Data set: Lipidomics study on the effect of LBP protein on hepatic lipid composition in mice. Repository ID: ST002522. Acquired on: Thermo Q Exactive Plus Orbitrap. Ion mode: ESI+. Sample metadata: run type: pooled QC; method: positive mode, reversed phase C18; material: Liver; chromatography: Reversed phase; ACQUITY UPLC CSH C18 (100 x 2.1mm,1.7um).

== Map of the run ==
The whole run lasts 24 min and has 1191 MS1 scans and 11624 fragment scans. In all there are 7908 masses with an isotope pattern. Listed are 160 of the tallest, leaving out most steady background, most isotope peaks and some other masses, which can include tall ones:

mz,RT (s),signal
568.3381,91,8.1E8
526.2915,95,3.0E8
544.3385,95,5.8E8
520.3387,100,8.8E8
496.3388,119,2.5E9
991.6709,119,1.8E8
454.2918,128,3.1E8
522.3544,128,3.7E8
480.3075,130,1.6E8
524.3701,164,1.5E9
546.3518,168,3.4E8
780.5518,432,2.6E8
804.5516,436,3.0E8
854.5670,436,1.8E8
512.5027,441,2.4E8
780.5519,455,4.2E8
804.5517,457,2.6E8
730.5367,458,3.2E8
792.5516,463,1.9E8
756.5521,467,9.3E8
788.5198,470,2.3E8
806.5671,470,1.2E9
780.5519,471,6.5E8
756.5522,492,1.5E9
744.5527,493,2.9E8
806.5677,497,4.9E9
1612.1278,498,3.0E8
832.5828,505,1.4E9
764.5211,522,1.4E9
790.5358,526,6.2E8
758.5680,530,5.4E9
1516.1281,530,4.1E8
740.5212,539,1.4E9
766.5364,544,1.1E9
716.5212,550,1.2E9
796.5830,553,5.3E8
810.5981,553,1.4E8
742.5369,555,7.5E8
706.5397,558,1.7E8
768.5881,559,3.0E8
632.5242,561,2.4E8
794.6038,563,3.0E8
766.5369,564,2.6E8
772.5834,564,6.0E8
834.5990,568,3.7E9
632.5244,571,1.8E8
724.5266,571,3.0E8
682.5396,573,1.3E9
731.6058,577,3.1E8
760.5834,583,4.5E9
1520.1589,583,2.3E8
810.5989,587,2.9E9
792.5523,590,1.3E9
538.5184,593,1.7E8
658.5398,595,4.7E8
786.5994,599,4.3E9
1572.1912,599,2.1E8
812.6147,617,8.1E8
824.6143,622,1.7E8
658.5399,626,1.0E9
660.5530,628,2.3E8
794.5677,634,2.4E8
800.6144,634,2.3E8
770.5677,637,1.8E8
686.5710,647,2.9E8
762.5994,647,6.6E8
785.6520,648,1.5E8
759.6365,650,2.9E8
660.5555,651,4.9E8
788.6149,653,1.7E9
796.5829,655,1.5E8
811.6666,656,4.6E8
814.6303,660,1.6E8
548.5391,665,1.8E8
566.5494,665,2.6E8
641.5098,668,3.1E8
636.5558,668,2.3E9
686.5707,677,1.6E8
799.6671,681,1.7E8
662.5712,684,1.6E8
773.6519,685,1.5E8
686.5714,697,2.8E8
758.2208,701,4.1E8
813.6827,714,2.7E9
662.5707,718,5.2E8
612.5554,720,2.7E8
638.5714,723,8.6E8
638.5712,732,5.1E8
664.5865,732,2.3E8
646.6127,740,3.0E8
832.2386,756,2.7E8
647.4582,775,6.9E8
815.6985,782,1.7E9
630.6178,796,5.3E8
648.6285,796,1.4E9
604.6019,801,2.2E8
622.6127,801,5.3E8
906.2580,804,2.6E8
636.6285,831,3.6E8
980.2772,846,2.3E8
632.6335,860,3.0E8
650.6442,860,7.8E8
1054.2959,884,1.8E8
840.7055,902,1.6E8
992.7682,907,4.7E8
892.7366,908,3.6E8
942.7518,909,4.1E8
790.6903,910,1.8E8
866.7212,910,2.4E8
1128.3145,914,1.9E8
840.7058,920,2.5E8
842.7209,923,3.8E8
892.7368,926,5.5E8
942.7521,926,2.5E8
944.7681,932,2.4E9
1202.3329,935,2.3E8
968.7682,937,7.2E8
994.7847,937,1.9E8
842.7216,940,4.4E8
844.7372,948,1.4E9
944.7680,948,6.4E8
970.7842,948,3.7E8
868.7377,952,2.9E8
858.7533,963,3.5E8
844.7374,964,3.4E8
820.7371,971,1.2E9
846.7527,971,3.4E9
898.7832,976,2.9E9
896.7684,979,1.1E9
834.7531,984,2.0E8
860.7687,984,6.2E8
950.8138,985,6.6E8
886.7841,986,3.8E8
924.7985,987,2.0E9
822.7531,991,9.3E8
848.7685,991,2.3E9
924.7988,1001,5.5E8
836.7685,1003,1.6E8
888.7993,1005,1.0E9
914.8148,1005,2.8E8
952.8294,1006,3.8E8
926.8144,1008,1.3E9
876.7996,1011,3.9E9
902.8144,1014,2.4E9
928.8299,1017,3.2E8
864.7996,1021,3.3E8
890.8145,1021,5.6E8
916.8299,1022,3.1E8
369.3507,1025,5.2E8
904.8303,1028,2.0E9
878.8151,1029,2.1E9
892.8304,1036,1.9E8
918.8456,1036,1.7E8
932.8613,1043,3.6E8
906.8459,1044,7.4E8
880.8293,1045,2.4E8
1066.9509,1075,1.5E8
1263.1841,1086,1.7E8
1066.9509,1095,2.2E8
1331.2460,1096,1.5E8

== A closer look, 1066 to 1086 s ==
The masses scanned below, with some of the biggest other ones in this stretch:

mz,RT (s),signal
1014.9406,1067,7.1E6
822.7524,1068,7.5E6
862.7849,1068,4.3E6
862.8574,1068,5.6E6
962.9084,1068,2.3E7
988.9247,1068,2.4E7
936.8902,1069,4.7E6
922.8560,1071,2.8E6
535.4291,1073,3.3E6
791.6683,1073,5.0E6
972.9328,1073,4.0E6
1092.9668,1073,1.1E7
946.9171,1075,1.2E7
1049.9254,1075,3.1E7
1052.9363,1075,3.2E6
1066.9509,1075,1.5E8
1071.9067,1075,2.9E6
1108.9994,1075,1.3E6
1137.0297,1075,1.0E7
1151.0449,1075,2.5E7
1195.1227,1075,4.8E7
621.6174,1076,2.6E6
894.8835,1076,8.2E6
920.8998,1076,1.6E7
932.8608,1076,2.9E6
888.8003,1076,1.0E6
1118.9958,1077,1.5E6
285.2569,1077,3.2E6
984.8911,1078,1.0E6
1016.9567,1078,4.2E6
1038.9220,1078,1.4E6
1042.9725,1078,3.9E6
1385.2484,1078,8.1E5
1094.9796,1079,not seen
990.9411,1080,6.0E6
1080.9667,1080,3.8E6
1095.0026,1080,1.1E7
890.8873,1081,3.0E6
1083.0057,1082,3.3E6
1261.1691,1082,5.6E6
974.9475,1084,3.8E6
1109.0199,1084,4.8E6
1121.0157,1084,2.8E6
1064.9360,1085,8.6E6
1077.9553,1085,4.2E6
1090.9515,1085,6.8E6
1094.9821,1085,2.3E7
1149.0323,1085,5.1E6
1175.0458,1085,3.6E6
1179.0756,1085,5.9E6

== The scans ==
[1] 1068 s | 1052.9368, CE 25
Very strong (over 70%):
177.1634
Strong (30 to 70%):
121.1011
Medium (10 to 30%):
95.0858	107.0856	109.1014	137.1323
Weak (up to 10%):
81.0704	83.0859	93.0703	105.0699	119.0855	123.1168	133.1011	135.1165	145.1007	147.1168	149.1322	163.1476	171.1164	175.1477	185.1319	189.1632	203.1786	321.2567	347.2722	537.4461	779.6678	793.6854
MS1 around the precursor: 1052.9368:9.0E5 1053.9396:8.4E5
Small ions: 149.1322 C11H17+, 147.1168 C11H15+, 137.1323 C10H17+, 135.1165 C10H15+, 133.1011 C10H13+, 123.1168 C9H15+, 121.1011 C9H13+, 119.0855 C9H11+, 109.1014 C8H13+, 107.0856 C8H11+, 95.0858 C7H11+, 93.0703 C7H9+, 83.0859 C6H11+, 81.0704 C6H9+. Formula: undetermined. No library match.

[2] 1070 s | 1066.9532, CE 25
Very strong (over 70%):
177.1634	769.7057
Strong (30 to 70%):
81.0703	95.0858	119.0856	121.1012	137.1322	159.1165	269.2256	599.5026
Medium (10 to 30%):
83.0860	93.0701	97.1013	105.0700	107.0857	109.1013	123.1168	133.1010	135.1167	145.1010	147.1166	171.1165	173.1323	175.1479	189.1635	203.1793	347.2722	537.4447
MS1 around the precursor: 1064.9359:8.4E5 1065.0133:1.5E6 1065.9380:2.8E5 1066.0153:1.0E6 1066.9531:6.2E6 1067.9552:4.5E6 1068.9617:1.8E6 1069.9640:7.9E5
Best ion formula, uncertain: C72H124NO4+. Another ion of the same compound would help confirm this. (p = 0.61).
Assigned peaks: 769.7057 C51H93O4+ | 599.5026 C39H67O4+ | 203.1793 C15H23+ | 189.1635 C14H21+ | 177.1634 C13H21+ | 175.1479 C13H19+ | 173.1323 C13H17+ | 171.1165 C13H15+ | 159.1165 C12H15+ | 147.1166 C11H15+ | 145.1010 C11H13+ | 137.1322 C10H17+ | 135.1167 C10H15+ | 133.1010 C10H13+ | 123.1168 C9H15+ | 121.1012 C9H13+ | 119.0856 C9H11+ | 109.1013 C8H13+ | 107.0857 C8H11+ | 105.0700 C8H9+ | 97.1013 C7H13+ | 95.0858 C7H11+ | 93.0701 C7H9+ | 83.0860 C6H11+ | 81.0703 C6H9+

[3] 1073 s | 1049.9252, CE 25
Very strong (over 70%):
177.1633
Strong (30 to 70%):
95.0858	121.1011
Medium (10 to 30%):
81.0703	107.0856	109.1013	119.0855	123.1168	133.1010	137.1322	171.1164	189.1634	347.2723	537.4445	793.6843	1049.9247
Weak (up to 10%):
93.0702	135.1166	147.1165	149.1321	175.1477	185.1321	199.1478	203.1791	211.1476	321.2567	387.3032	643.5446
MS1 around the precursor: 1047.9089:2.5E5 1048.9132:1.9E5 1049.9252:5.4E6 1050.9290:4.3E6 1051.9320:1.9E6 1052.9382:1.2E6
Elutes with scan 2, and the two masses fit one molecule, C72H120O4, as [M+NH4]+ there and [M+H]+ here. The ion is then C72H121O4+.
Assigned peaks: 1049.9247 precursor | 793.6843 C56H89O2+ | 643.5446 C45H71O2+ | 203.1791 C15H23+ | 199.1478 C15H19+ | 189.1634 C14H21+ | 185.1321 C14H17+ | 177.1633 C13H21+ | 175.1477 C13H19+ | 171.1164 C13H15+ | 149.1321 C11H17+ | 147.1165 C11H15+ | 137.1322 C10H17+ | 135.1166 C10H15+ | 133.1010 C10H13+ | 123.1168 C9H15+ | 121.1011 C9H13+ | 119.0855 C9H11+ | 109.1013 C8H13+ | 107.0856 C8H11+ | 95.0858 C7H11+ | 93.0702 C7H9+ | 81.0703 C6H9+

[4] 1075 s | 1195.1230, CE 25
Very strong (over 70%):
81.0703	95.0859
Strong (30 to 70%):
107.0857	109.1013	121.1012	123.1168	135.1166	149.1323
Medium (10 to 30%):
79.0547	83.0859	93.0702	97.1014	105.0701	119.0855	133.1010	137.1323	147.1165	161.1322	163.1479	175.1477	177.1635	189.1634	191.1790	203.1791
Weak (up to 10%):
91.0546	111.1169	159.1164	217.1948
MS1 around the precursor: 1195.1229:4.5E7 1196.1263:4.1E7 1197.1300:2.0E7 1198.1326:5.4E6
Small ions: 163.1479 C12H19+, 161.1322 C12H17+, 149.1323 C11H17+, 147.1165 C11H15+, 137.1323 C10H17+, 135.1166 C10H15+, 133.1010 C10H13+, 123.1168 C9H15+, 121.1012 C9H13+, 119.0855 C9H11+, 111.1169 C8H15+, 109.1013 C8H13+, 107.0857 C8H11+, 105.0701 C8H9+, 97.1014 C7H13+, 95.0859 C7H11+, 93.0702 C7H9+, 91.0546 C7H7+, 83.0859 C6H11+, 81.0703 C6H9+, 79.0547 C6H7+. Formula: undetermined. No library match.

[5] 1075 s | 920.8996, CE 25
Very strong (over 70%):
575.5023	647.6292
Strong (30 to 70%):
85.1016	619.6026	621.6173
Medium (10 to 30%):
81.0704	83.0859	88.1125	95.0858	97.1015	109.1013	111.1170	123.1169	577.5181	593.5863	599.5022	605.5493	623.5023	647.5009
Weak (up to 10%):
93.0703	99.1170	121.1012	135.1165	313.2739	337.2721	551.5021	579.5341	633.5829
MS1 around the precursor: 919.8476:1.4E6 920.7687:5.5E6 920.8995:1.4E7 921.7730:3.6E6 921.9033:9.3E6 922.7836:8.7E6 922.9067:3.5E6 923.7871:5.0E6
The ion is C59H118NO5+. (p = 0.91).
Assigned peaks: 621.6173 C41H81O3+ | 619.6026 C41H79O3+ | 593.5863 C39H77O3+ | 579.5341 C37H71O4+ | 313.2739 C19H37O3+ | 135.1165 C10H15+ | 123.1169 C9H15+ | 121.1012 C9H13+ | 111.1170 C8H15+ | 109.1013 C8H13+ | 99.1170 C7H15+ | 97.1015 C7H13+ | 95.0858 C7H11+ | 93.0703 C7H9+ | 85.1016 C6H13+ | 83.0859 C6H11+ | 81.0704 C6H9+

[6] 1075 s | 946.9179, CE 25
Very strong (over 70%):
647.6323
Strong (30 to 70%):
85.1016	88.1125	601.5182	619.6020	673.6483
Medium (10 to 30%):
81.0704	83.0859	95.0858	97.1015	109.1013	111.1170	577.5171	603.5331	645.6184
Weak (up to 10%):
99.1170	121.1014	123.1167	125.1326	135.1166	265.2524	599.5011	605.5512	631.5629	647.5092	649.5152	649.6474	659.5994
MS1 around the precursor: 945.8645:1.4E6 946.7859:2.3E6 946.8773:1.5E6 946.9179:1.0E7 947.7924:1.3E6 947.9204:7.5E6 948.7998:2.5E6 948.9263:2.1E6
Best ion formula, uncertain: C61H120NO5+. (p = 0.69).
Assigned peaks: 673.6483 C45H85O3+ | 647.6323 C43H83O3+ | 645.6184 C43H81O3+ | 619.6020 C41H79O3+ | 605.5512 C39H73O4+ | 265.2524 C18H33O+ | 135.1166 C10H15+ | 125.1326 C9H17+ | 123.1167 C9H15+ | 121.1014 C9H13+ | 111.1170 C8H15+ | 109.1013 C8H13+ | 99.1170 C7H15+ | 97.1015 C7H13+ | 95.0858 C7H11+ | 85.1016 C6H13+ | 83.0859 C6H11+ | 81.0704 C6H9+

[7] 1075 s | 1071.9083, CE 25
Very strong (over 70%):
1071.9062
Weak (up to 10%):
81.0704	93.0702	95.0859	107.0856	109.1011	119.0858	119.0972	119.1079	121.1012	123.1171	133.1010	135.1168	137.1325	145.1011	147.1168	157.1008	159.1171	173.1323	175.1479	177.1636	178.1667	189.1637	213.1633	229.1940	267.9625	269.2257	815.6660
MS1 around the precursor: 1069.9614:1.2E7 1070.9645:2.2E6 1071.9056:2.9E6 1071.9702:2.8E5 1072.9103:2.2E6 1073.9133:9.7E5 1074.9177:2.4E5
Appears at about the same time as scan 2, and together they fit one molecule, C72H120O4, as [M+NH4]+ there and [M+Na]+ here. So this ion is probably C72H120NaO4+.
Assigned peaks: 1071.9062 precursor | 815.6660 C56H88NaO2+ | 189.1637 C14H21+ | 177.1636 C13H21+ | 175.1479 C13H19+ | 173.1323 C13H17+ | 159.1171 C12H15+ | 157.1008 C12H13+ | 147.1168 C11H15+ | 145.1011 C11H13+ | 137.1325 C10H17+ | 135.1168 C10H15+ | 133.1010 C10H13+ | 123.1171 C9H15+ | 121.1012 C9H13+ | 119.1079 C6H15O2+ | 119.0858 C9H11+ | 109.1011 C8H13+ | 107.0856 C8H11+ | 95.0859 C7H11+ | 93.0702 C7H9+ | 81.0704 C6H9+

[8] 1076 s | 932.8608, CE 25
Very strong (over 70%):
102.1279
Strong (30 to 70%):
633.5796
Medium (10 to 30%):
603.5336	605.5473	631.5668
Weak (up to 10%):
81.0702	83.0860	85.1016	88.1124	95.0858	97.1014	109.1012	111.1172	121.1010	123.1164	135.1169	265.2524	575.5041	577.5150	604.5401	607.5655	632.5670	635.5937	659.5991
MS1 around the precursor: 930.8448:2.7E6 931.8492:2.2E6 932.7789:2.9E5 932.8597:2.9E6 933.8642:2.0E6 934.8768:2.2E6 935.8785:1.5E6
The ion is C59H114NO6+. (p = 0.98). Class: Glycerolipids.
Assigned peaks: 659.5991 C43H79O4+ | 631.5668 C41H75O4+ | 607.5655 C39H75O4+ | 603.5336 C39H71O4+ | 265.2524 C18H33O+ | 109.1012 C8H13+ | 97.1014 C7H13+ | 95.0858 C7H11+ | 85.1016 C6H13+ | 83.0860 C6H11+ | 81.0702 C6H9+

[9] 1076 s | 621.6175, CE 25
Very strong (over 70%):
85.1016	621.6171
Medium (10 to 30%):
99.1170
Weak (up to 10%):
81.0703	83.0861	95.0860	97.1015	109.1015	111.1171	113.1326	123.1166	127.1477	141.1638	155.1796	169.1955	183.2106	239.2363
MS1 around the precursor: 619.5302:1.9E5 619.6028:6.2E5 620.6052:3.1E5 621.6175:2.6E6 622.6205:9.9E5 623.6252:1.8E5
Comes out with scan 5, which has this ion among its fragments, so it may be a piece formed before the scan. Without that clue: Ranked ion formulas (unconfirmed): C41H81O3+, score 0.86. If right, neutral C41H80O3, [M+H]+. Under C41H81O3+: assigned ions: 155.1796 C11H23+, 141.1638 C10H21+, 127.1477 C9H19+, 113.1326 C8H17+, 109.1015 C8H13+, 99.1170 C7H15+, 97.1015 C7H13+, 95.0860 C7H11+, 85.1016 C6H13+, 83.0861 C6H11+, 81.0703 C6H9+. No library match.

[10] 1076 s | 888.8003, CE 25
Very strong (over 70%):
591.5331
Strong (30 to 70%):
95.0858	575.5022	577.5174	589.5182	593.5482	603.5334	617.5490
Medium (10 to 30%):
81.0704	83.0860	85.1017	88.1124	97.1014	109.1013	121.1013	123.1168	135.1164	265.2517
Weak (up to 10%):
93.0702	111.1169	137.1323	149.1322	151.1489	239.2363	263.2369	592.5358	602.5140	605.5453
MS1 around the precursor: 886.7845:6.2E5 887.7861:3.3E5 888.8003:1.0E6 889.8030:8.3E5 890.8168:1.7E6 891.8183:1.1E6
The ion is C56H106NO6+. (p = 0.99). Class: Glycerolipids.
Assigned peaks: 617.5490 C40H73O4+ | 603.5334 C39H71O4+ | 602.5140 C38H68NO4+ | 589.5182 C38H69O4+ | 575.5022 C37H67O4+ | 263.2369 C18H31O+ | 151.1489 C11H19+ | 149.1322 C11H17+ | 137.1323 C10H17+ | 135.1164 C10H15+ | 123.1168 C9H15+ | 121.1013 C9H13+ | 111.1169 C8H15+ | 109.1013 C8H13+ | 97.1014 C7H13+ | 95.0858 C7H11+ | 93.0702 C7H9+ | 85.1017 C6H13+ | 83.0860 C6H11+ | 81.0704 C6H9+

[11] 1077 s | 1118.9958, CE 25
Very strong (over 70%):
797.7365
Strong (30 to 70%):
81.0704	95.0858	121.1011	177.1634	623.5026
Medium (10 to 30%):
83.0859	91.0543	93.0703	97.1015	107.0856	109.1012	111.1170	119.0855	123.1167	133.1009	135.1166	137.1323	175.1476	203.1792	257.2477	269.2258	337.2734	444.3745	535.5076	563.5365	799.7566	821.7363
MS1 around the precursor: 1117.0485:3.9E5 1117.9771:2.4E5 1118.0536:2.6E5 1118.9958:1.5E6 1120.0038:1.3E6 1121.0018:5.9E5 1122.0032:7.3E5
Best ion formula, uncertain: C71H133NNaO6+. Another ion of the same compound would help confirm this. (p = 0.67).
Assigned peaks: 623.5026 C39H68NaO4+ | 269.2258 C20H29+ | 257.2477 C16H33O2+ | 203.1792 C15H23+ | 177.1634 C13H21+ | 175.1476 C13H19+ | 137.1323 C10H17+ | 135.1166 C10H15+ | 133.1009 C10H13+ | 123.1167 C9H15+ | 121.1011 C9H13+ | 119.0855 C9H11+ | 111.1170 C8H15+ | 109.1012 C8H13+ | 107.0856 C8H11+ | 97.1015 C7H13+ | 95.0858 C7H11+ | 93.0703 C7H9+ | 91.0543 C7H7+ | 83.0859 C6H11+ | 81.0704 C6H9+

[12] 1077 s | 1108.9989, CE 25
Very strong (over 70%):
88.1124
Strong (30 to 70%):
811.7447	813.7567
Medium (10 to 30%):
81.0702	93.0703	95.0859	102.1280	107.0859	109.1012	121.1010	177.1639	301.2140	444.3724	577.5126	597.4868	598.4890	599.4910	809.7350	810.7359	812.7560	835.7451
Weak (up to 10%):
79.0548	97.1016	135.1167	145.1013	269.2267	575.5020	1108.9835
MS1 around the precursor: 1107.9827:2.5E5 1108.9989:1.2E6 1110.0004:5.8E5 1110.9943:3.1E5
Small ions: 145.1013 C11H13+, 135.1167 C10H15+, 121.1010 C9H13+, 109.1012 C8H13+, 107.0859 C8H11+, 102.1280 C6H16N+, 97.1016 C7H13+, 95.0859 C7H11+, 93.0703 C7H9+, 88.1124 C5H14N+, 81.0702 C6H9+, 79.0548 C6H7+. Formula: undetermined. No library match.

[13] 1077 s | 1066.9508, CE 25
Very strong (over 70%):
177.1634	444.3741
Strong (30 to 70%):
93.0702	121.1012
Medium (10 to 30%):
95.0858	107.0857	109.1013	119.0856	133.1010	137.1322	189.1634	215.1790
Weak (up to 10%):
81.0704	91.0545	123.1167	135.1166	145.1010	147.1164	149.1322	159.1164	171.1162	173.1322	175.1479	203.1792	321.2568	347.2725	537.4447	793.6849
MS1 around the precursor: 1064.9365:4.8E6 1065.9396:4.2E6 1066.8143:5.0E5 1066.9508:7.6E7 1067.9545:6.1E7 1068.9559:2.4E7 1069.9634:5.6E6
Best ion formula, uncertain: C72H124NO4+. Another ion of the same compound would help confirm this. (p = 0.71).
Assigned peaks: 793.6849 C56H89O2+ | 444.3741 C33H48+• | 347.2725 C26H35+ | 215.1790 C16H23+ | 203.1792 C15H23+ | 189.1634 C14H21+ | 177.1634 C13H21+ | 175.1479 C13H19+ | 173.1322 C13H17+ | 171.1162 C13H15+ | 159.1164 C12H15+ | 149.1322 C11H17+ | 147.1164 C11H15+ | 145.1010 C11H13+ | 137.1322 C10H17+ | 135.1166 C10H15+ | 133.1010 C10H13+ | 123.1167 C9H15+ | 121.1012 C9H13+ | 119.0856 C9H11+ | 109.1013 C8H13+ | 107.0857 C8H11+ | 95.0858 C7H11+ | 93.0702 C7H9+ | 91.0545 C7H7+ | 81.0704 C6H9+

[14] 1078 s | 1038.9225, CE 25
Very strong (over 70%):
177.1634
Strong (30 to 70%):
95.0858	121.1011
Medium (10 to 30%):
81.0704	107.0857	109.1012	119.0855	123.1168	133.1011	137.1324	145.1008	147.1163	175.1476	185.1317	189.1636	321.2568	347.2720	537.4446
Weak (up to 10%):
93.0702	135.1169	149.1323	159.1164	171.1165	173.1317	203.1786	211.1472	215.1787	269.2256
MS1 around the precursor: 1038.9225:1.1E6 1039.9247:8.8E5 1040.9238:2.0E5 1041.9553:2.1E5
Best ion formula, uncertain: C65H125KNO5+. Another ion of the same compound would help confirm this. (p = 0.87).
Assigned peaks: 347.2720 C21H40KO+ | 321.2568 C19H38KO+ | 211.1472 C11H24KO+ | 189.1636 C14H21+ | 177.1634 C13H21+ | 175.1476 C13H19+ | 171.1165 C13H15+ | 159.1164 C12H15+ | 149.1323 C11H17+ | 147.1163 C11H15+ | 145.1008 C11H13+ | 137.1324 C10H17+ | 135.1169 C10H15+ | 133.1011 C10H13+ | 123.1168 C9H15+ | 121.1011 C9H13+ | 119.0855 C9H11+ | 109.1012 C8H13+ | 107.0857 C8H11+ | 95.0858 C7H11+ | 93.0702 C7H9+ | 81.0704 C6H9+

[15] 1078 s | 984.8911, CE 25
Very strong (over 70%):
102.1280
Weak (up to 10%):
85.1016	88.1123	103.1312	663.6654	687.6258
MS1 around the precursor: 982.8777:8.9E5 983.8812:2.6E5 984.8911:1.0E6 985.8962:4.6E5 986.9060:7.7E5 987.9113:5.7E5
Best ion formula, uncertain: C63H118NO6+. (p = 0.86).
Assigned peaks: 85.1016 C6H13+

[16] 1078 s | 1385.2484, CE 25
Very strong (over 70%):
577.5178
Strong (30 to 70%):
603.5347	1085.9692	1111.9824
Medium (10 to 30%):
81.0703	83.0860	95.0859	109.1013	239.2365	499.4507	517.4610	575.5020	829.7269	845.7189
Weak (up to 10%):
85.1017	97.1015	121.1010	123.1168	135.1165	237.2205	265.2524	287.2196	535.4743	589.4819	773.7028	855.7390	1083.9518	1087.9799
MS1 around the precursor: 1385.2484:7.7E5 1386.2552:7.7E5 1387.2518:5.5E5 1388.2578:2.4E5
Small ions: 135.1165 C10H15+, 123.1168 C9H15+, 121.1010 C9H13+, 109.1013 C8H13+, 97.1015 C7H13+, 95.0859 C7H11+, 85.1017 C6H13+, 83.0860 C6H11+, 81.0703 C6H9+. Formula: undetermined. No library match.

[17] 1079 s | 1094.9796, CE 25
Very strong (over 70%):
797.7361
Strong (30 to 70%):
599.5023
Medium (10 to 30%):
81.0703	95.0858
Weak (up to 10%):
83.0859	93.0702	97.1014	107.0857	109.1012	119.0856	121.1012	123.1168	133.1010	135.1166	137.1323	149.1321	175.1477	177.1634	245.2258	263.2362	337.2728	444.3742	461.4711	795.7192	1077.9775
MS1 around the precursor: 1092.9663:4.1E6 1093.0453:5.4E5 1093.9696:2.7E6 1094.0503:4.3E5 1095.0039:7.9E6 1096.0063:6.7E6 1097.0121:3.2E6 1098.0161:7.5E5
Small ions: 123.1168 C9H15+, 121.1012 C9H13+, 109.1012 C8H13+, 97.1014 C7H13+, 95.0858 C7H11+, 93.0702 C7H9+, 83.0859 C6H11+, 81.0703 C6H9+. Formula: undetermined. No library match.

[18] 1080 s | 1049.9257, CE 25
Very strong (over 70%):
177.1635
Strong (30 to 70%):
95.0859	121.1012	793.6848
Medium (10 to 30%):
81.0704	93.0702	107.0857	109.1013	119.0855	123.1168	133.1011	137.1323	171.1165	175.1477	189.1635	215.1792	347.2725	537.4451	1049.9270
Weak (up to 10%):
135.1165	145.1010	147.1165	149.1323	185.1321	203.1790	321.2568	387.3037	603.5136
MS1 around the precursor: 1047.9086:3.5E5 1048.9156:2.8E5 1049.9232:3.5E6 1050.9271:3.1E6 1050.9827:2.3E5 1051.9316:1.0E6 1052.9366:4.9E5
Elutes with scan 2, and together they fit one molecule, C72H120O4, as [M+NH4]+ there and [M+H]+ here. That would make the ion C72H121O4+.
Assigned peaks: 1049.9270 precursor | 793.6848 C56H89O2+ | 603.5136 C42H67O2+ | 215.1792 C16H23+ | 203.1790 C15H23+ | 189.1635 C14H21+ | 185.1321 C14H17+ | 177.1635 C13H21+ | 175.1477 C13H19+ | 171.1165 C13H15+ | 149.1323 C11H17+ | 147.1165 C11H15+ | 145.1010 C11H13+ | 137.1323 C10H17+ | 135.1165 C10H15+ | 133.1011 C10H13+ | 123.1168 C9H15+ | 121.1012 C9H13+ | 119.0855 C9H11+ | 109.1013 C8H13+ | 107.0857 C8H11+ | 95.0859 C7H11+ | 93.0702 C7H9+ | 81.0704 C6H9+

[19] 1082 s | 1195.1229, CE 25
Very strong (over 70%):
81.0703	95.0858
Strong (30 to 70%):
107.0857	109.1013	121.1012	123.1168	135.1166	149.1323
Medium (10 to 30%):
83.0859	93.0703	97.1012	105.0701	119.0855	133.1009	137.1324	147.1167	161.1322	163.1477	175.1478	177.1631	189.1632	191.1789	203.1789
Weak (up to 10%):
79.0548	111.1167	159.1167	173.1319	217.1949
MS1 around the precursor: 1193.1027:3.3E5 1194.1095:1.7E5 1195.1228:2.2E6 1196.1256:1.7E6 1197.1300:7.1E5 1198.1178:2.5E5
Small ions: 161.1322 C12H17+, 159.1167 C12H15+, 149.1323 C11H17+, 147.1167 C11H15+, 137.1324 C10H17+, 135.1166 C10H15+, 133.1009 C10H13+, 123.1168 C9H15+, 121.1012 C9H13+, 119.0855 C9H11+, 111.1167 C8H15+, 109.1013 C8H13+, 107.0857 C8H11+, 105.0701 C8H9+, 97.1012 C7H13+, 95.0858 C7H11+, 93.0703 C7H9+, 83.0859 C6H11+, 81.0703 C6H9+, 79.0548 C6H7+. Formula: undetermined. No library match.

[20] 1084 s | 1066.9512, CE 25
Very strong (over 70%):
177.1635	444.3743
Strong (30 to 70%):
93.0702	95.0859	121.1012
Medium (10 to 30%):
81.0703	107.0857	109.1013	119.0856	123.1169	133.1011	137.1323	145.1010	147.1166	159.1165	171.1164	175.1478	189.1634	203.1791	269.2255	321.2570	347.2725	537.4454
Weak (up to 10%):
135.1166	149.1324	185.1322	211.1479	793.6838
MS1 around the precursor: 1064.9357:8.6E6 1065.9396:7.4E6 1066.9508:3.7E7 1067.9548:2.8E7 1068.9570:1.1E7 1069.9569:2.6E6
Best ion formula, uncertain: C72H124NO4+. Another ion of the same compound would help confirm this. (p = 0.68).
Assigned peaks: 444.3743 C33H48+• | 347.2725 C26H35+ | 321.2570 C24H33+ | 211.1479 C16H19+ | 203.1791 C15H23+ | 189.1634 C14H21+ | 185.1322 C14H17+ | 177.1635 C13H21+ | 175.1478 C13H19+ | 171.1164 C13H15+ | 159.1165 C12H15+ | 149.1324 C11H17+ | 147.1166 C11H15+ | 145.1010 C11H13+ | 137.1323 C10H17+ | 135.1166 C10H15+ | 133.1011 C10H13+ | 123.1169 C9H15+ | 121.1012 C9H13+ | 119.0856 C9H11+ | 109.1013 C8H13+ | 107.0857 C8H11+ | 95.0859 C7H11+ | 93.0702 C7H9+ | 81.0703 C6H9+

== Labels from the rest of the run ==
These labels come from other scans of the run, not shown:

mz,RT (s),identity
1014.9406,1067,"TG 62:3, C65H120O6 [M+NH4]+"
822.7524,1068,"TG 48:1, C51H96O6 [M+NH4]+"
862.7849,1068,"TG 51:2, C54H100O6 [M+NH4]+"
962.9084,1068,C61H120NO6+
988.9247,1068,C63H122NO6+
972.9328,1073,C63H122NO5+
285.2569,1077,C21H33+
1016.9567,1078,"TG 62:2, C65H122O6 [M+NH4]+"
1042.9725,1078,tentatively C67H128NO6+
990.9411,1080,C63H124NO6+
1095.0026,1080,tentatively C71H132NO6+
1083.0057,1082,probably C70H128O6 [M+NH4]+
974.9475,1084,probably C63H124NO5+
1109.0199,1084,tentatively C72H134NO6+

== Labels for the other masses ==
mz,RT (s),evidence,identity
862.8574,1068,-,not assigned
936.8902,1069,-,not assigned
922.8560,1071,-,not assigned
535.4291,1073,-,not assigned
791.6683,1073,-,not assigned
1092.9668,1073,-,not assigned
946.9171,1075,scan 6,tentatively C61H120NO5+
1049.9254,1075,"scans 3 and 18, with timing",probably [M+H]+ of the molecule that gives 1066.9509 (tentatively C72H120O4)
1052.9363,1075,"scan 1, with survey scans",probably an isotope peak of 1049.9254
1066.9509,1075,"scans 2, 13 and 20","tentatively C72H124NO4+, which with 1049.9254 and 1071.9067 fits [M+NH4]+ of C72H120O4"
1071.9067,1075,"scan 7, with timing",probably [M+Na]+ of the molecule that gives 1066.9509 (tentatively C72H120O4)
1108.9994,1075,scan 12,not assigned
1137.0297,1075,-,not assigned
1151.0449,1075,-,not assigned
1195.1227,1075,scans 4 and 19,not assigned
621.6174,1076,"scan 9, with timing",probably an in-source fragment of the molecule that gives 920.8998 (C59H118NO5+)
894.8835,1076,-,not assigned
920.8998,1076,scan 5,C59H118NO5+
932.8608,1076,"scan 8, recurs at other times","C59H114NO6+ (perhaps background, or a peak's tail)"
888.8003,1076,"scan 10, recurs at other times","C56H106NO6+ (perhaps background, or a peak's tail)"
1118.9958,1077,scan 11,tentatively C71H133NNaO6+
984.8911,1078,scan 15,tentatively C63H118NO6+
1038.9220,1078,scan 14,tentatively C65H125KNO5+
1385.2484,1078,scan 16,not assigned
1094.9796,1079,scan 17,not assigned
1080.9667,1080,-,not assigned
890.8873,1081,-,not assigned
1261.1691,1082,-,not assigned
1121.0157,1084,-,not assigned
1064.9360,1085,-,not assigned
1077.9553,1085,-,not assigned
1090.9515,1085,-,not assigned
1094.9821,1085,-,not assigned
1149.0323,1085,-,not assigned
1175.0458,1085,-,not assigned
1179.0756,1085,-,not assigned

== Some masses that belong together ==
- At 1075 s, 3 masses probably come from one molecule, C72H120O4: 1066.9509 [M+NH4]+, 1049.9254 [M+H]+ and 1071.9067 [M+Na]+.